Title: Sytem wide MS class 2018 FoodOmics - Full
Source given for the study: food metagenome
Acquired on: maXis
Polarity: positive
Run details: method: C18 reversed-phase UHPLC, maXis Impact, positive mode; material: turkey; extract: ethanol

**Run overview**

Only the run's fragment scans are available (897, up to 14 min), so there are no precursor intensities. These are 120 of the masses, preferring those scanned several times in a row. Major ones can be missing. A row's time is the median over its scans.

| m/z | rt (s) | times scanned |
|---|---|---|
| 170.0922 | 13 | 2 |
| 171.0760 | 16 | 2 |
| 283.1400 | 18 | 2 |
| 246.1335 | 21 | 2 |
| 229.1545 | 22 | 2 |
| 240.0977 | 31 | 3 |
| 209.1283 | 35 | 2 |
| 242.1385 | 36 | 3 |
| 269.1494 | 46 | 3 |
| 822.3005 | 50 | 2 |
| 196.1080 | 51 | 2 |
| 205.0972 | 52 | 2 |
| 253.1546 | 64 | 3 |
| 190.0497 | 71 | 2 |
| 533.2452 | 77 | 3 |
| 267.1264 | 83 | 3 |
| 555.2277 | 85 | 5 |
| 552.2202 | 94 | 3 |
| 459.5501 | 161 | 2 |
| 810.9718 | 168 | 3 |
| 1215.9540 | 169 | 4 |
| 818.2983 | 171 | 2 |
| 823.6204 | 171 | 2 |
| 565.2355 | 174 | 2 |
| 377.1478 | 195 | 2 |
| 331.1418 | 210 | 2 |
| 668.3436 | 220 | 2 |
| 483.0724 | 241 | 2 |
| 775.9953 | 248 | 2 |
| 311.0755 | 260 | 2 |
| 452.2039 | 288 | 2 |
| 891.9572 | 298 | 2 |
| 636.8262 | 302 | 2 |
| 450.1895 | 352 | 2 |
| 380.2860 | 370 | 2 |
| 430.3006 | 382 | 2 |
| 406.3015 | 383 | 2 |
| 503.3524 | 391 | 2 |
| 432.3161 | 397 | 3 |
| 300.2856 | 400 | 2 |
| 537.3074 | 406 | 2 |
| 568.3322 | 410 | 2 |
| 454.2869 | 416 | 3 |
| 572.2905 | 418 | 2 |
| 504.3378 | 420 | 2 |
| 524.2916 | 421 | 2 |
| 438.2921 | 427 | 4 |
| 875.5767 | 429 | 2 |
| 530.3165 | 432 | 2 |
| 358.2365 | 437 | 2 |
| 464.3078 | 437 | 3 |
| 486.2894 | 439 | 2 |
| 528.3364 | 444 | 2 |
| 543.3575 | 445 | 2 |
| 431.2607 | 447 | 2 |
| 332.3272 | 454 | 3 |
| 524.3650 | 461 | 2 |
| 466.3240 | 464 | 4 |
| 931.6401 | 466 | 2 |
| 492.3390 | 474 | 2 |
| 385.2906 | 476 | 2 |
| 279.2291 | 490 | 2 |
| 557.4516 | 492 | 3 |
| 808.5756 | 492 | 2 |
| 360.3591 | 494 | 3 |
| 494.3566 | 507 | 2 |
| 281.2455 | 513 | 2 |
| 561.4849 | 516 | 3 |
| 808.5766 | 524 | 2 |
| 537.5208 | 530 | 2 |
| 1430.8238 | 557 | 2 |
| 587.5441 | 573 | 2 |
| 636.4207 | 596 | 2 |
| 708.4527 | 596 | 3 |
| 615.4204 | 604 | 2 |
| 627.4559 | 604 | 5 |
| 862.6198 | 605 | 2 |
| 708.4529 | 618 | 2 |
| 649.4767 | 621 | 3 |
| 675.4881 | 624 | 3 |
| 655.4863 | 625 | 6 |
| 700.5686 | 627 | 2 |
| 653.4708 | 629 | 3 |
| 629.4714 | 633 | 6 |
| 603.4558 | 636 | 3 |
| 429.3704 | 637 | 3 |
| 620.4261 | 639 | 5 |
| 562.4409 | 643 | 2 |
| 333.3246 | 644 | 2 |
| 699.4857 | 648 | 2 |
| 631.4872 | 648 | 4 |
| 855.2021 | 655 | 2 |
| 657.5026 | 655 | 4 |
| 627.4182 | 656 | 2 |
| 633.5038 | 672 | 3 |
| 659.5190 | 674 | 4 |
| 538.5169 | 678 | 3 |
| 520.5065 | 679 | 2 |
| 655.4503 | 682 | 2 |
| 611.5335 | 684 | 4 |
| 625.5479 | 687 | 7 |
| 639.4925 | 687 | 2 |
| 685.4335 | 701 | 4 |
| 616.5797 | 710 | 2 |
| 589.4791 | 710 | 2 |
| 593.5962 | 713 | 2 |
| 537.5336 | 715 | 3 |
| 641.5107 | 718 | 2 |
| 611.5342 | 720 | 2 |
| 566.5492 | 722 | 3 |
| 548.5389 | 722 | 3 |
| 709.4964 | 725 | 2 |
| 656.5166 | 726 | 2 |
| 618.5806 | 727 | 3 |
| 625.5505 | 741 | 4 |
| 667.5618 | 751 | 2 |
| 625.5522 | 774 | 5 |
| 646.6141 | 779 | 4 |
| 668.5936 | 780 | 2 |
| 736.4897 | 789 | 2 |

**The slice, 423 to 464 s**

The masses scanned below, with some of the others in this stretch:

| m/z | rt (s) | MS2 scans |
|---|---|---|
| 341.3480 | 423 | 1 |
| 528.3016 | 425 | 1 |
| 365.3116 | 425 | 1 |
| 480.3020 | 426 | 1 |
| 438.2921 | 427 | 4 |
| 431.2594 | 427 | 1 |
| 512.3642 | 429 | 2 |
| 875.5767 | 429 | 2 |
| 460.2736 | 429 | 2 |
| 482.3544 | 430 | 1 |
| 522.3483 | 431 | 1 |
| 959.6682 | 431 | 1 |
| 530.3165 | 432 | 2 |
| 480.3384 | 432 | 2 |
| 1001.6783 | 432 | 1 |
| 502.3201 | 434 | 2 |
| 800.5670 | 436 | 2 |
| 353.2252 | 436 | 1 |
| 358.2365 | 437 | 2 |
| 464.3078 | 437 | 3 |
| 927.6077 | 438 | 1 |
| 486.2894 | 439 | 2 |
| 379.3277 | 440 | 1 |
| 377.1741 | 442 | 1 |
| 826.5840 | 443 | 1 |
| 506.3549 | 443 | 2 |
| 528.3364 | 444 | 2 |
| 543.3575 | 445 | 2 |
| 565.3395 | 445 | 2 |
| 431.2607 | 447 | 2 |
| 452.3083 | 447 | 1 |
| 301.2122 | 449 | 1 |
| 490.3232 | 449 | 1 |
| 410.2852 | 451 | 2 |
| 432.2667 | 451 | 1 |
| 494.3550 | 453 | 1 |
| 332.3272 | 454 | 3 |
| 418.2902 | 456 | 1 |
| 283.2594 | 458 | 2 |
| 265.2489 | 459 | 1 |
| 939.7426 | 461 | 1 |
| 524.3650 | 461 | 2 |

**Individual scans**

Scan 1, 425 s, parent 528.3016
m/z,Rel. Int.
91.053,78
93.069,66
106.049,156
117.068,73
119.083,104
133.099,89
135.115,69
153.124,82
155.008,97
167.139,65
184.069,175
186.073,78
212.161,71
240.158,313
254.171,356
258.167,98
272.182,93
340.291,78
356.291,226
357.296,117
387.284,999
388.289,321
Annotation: Mass differences fit C2H8NO4P to 387.284. Tentative composition C27H47NO7P+. The call may need more than this one scan.

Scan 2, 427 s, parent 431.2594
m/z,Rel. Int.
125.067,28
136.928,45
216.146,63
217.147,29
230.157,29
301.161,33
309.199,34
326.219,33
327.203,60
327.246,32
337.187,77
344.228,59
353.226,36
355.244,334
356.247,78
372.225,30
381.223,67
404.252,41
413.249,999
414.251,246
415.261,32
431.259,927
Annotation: Mass differences fit H2O to 413.249. No formula scored well. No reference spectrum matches.

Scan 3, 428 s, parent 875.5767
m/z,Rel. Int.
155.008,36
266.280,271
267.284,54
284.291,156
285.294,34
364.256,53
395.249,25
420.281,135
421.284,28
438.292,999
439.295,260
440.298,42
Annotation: Tentative composition C42H89N2O12P2+.

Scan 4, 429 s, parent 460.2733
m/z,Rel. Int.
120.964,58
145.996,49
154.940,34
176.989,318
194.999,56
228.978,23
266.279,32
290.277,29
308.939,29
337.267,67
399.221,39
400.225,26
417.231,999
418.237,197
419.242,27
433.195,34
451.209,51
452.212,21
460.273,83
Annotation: Fragments: 417.231 C19H39NaO6P+, 337.267 C19H38NaO3+, 145.996 C2H6NNaO3P+. A weak lead: LPE O-16:1, C21H44NO6P, [M+Na]+.

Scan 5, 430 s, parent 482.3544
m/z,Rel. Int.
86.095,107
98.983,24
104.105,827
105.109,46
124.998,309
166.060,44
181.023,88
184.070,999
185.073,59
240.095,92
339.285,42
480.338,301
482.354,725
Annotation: Likely the lipid LPC O-16:0 (C24H52NO6P, [M+H]+).

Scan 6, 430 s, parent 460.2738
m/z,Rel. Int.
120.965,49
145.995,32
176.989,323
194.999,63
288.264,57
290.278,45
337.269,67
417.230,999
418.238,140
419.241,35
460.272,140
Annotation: A weak lead: LPE O-16:1, C21H44NO6P, [M+Na]+.

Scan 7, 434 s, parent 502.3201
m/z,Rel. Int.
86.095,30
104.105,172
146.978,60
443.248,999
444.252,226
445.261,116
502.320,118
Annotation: Mass differences fit C3H9N to 443.248. Likely formula C24H50NO6P ([M+Na]+, ion C24H50NNaO6P+). Class: Glycerophospholipids.

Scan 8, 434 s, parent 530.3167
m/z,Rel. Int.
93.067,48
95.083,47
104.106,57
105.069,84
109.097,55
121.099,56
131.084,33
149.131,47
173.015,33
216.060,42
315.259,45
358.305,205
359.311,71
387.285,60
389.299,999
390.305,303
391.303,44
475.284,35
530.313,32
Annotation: Mass differences fit C2H8NO4P to 389.299. Likely the lipid LPE 22:4 (C27H48NO7P, [M+H]+).

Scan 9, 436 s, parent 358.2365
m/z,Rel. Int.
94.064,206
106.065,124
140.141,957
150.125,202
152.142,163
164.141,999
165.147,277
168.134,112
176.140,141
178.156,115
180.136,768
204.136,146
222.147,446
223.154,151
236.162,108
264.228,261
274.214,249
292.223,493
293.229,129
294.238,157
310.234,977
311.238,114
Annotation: Formula candidates: C22H32NO3+, score 0.66; C19H36NO3S+, score 0.14. The first would be C22H31NO3 as [M+H]+. Under C22H32NO3+: fragments: 292.223 C18H30NO2+, 274.214 C18H28NO+, 222.147 C13H20NO2+, 180.136 C11H18NO+, 164.141 C11H18N+, 140.141 C9H18N+. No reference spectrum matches.

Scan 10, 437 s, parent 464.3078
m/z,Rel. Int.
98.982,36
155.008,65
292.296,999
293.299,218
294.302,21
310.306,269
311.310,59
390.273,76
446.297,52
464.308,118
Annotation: Peaks explained: 390.273 C20H41NO4P+, 310.306 C20H40NO+, 292.296 C20H38N+. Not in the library, but it fragments like LPE O-18:1 offset by -2.0157 = -H2. So [M+H]+ of C23H46NO6P. Likely change: two fewer hydrogens (one more ring or double bond). The scaffold is a hypothesis.

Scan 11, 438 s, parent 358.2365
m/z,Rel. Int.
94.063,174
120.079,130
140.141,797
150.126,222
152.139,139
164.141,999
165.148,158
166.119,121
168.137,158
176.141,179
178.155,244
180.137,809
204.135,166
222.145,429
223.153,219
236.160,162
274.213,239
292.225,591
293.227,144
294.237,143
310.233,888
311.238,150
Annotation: Mass differences fit CH4S to 310.233. By mass alone: 140.141 C9H18N+. Formula candidates: C19H36NO3S+, score 0.12. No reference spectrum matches.

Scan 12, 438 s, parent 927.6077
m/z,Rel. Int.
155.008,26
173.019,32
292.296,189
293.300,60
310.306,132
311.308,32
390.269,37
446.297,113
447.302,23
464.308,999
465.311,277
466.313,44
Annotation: Elutes with scan 10, and the two masses fit one molecule, C23H46NO6P, as [M+H]+ there and [2M+H]+ here. So this ion is probably C46H93N2O12P2+.

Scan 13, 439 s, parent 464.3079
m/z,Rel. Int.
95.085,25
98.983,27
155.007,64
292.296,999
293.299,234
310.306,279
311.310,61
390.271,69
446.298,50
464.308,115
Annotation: Composition C23H47NO6P+; not identified further.

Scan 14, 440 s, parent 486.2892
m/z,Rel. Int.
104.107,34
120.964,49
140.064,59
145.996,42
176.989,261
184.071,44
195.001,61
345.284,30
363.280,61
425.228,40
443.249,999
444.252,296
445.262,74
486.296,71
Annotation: Appears at about the same time as scan 10, and the two masses fit one molecule, C23H46NO6P, as [M+H]+ there and [M+Na]+ here. Peaks explained: 445.262 C21H43NaO6P+, 443.249 C21H41NaO6P+, 195.001 C3H9NaO6P+. Likely the lipid LPE O-18:2 (C23H46NO6P, [M+Na]+).

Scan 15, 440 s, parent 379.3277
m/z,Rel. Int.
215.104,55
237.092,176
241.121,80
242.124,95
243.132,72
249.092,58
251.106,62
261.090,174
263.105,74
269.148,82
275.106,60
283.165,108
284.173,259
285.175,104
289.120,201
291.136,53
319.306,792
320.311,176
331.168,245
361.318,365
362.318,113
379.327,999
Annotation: Mass differences fit H2O to 361.318, C2H4O2 to 319.306. No formula scored well. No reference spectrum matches.

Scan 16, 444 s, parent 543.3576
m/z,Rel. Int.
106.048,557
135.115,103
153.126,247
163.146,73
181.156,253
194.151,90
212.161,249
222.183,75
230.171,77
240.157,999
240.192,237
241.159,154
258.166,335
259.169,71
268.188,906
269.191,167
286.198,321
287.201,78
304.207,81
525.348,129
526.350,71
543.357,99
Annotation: Likely formula C28H50N2O8 ([M+H]+, ion C28H51N2O8+).
Chance of each structure for C28H50N2O8 [M+H]+:
0.47 Serratamolide C, CCCCCCCCCC1CC(=O)NC(CO)C(=O)OC(CCCCCCC)CC(=O)NC(CO)C(=O)O1
0.53 something else

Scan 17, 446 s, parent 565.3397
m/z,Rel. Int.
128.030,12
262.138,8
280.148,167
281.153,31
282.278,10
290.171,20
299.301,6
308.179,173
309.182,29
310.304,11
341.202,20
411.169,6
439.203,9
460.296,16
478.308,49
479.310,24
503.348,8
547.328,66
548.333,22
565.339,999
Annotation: Comes out with scan 16, and the two masses fit one molecule, C28H50N2O8, as [M+H]+ there and [M+Na]+ here. That would make the ion C28H50N2NaO8+.
Chance of each structure for C28H50N2O8 [M+Na]+:
0.28 Serratamolide C, CCCCCCCCCC1CC(=O)NC(CO)C(=O)OC(CCCCCCC)CC(=O)NC(CO)C(=O)O1
0.72 something else

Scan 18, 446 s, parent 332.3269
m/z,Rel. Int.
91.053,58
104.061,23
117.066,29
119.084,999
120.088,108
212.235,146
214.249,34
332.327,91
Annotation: Likely dodecyl-[(4-ethylphenyl)methyl]-dimethylazanium, CCCCCCCCCCCC[N+](C)(C)Cc1ccc(CC)cc1 or a close isomer (C23H42N, [M]+). Class: Benzene and substituted derivatives.

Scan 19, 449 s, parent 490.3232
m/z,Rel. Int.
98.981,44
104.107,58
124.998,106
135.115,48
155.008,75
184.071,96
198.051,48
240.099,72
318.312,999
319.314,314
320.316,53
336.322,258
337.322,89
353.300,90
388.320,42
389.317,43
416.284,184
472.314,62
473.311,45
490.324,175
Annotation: Fragment formulas: 336.322 C22H42NO+, 318.312 C22H40N+, 124.998 C2H6O4P+. Likely formula C25H48NO6P ([M+H]+, ion C25H49NO6P+).
Chance of each structure for C25H48NO6P [M+H]+:
0.06 CCC=CCC=CCC=CCCCCCCCCCCNCCOP(=O)(O)OCC(O)CO (in silico)
0.04 CCCCCCCCC=CCCCCCCCCC#COCC(O)COP(=O)(O)OCCN
0.90 something else

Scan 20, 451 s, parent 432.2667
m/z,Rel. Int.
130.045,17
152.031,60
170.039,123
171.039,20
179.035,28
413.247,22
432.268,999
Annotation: Composition C23H39NNaO5+; not identified further. This ion alone may not settle the call.

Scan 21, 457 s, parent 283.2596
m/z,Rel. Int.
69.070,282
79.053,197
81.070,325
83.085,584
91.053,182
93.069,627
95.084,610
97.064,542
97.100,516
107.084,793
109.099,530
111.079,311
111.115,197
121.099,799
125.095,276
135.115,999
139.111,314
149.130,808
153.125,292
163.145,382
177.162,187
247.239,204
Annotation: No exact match. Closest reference: Lactobacillic acid, CCCCCCC1CC1CCCCCCCCCC(=O)O ([M+H]+ 297.2788), shifted by -14.0157 (-CH2). So [M+H]+ of C18H34O2. Likely change: one CH2 fewer (demethylated form or lower homolog). The link is tentative.

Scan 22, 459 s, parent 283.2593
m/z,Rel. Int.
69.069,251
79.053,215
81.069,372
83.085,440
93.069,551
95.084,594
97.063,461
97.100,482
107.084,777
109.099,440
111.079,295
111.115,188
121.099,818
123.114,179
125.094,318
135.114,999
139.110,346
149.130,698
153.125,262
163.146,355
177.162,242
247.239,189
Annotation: Mass differences fit 2 H2O to 247.239. Likely formula C18H34O2 ([M+H]+, ion C18H35O2+). Class: Fatty Acyls.

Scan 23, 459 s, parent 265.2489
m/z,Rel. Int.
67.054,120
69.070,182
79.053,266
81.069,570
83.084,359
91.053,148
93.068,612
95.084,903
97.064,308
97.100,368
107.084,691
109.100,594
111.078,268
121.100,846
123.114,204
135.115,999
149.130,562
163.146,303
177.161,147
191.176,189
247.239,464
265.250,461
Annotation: Comes out with scan 21, and together they fit one molecule, C18H34O2, as [M+H]+ there and [M+H-H2O]+ here. That would make the ion C18H33O+.

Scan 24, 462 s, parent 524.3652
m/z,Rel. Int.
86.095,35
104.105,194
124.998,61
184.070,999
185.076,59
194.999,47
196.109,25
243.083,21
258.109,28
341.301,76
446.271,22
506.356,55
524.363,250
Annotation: Fragments are those of a lysophosphatidylcholine. Mass fits LPC 18:0, C26H54NO7P, as [M+H]+.

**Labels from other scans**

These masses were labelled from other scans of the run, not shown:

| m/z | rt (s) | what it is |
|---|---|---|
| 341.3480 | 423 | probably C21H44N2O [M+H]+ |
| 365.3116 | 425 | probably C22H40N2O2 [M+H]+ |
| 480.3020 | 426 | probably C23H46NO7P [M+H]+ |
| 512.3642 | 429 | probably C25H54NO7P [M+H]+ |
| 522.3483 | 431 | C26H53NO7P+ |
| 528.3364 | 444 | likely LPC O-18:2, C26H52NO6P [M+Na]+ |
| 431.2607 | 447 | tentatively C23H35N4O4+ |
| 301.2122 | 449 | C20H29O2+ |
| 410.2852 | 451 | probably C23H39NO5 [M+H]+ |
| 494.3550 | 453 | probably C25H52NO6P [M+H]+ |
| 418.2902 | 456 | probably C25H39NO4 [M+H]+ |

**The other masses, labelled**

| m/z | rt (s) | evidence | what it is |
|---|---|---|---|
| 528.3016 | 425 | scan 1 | tentatively C27H47NO7P+ |
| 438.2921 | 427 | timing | probably [M+H]+ of the molecule that gives 460.2736 (tentatively LPE O-16:1) |
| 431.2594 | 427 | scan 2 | not assigned |
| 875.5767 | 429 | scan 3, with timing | probably [2M+H]+ of the molecule that gives 460.2736 (tentatively LPE O-16:1) |
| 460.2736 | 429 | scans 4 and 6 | tentatively LPE O-16:1, C21H44NO6P [M+Na]+ |
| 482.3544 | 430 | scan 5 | likely LPC O-16:0, C24H52NO6P [M+H]+ |
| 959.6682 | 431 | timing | probably [2M+H]+ of the molecule that gives 502.3201 (C24H50NO6P) |
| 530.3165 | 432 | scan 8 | likely LPE 22:4, C27H48NO7P [M+H]+ |
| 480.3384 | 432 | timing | probably [M+H]+ of the molecule that gives 502.3201 (C24H50NO6P) |
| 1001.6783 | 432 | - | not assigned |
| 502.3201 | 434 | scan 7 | probably C24H50NO6P [M+Na]+ |
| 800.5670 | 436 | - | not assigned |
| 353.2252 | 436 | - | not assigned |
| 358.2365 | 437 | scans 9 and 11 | not assigned |
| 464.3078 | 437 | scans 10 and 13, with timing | probably [M+H]+ of the molecule that gives 486.2894 (likely LPE O-18:2) |
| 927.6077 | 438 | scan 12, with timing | probably [2M+H]+ of the molecule that gives 486.2894 (likely LPE O-18:2) |
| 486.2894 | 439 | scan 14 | likely LPE O-18:2, C23H46NO6P [M+Na]+ |
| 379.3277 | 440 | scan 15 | not assigned |
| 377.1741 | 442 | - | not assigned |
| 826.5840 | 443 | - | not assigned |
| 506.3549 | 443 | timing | probably [M+H]+ of the molecule that gives 528.3364 (likely LPC O-18:2) |
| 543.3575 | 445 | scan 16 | probably C28H50N2O8 [M+H]+ |
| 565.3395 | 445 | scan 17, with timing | probably [M+Na]+ of the molecule that gives 543.3575 (C28H50N2O8) |
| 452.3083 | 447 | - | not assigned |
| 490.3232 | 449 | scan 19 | probably C25H48NO6P [M+H]+ |
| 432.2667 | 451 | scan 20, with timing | probably [M+Na]+ of the molecule that gives 410.2852 (C23H39NO5) |
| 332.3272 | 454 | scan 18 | likely dodecyl-[(4-ethylphenyl)methyl]-dimethylazanium or an isomer, C23H42N [M]+, usually a lab contaminant |
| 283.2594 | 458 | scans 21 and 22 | probably C18H34O2 [M+H]+ |
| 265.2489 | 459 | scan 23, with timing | probably [M+H-H2O]+ of the molecule that gives 283.2594 (C18H34O2) |
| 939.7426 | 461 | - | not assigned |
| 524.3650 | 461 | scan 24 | LPC 18:0, C26H54NO7P [M+H]+ |

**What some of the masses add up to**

- At 429 s, 3 masses probably come from one molecule, tentatively LPE O-16:1 (C21H44NO6P): 460.2736 [M+Na]+, 438.2921 [M+H]+ and 875.5767 [2M+H]+.
- At 434 s, 3 masses probably come from one molecule, C24H50NO6P: 502.3201 [M+Na]+, 480.3384 [M+H]+ and 959.6682 [2M+H]+.
- At 439 s, 3 masses probably come from one molecule, likely LPE O-18:2 (C23H46NO6P): 486.2894 [M+Na]+, 464.3078 [M+H]+ and 927.6077 [2M+H]+.
- At 444 s, 2 masses probably come from one molecule, likely LPC O-18:2 (C26H52NO6P): 528.3364 [M+Na]+ and 506.3549 [M+H]+.
- At 445 s, 2 masses probably come from one molecule, C28H50N2O8: 543.3575 [M+H]+ and 565.3395 [M+Na]+.
- At 451 s, 2 masses probably come from one molecule, C23H39NO5: 410.2852 [M+H]+ and 432.2667 [M+Na]+.
- At 458 s, 2 masses probably come from one molecule, C18H34O2: 283.2594 [M+H]+ and 265.2489 [M+H-H2O]+.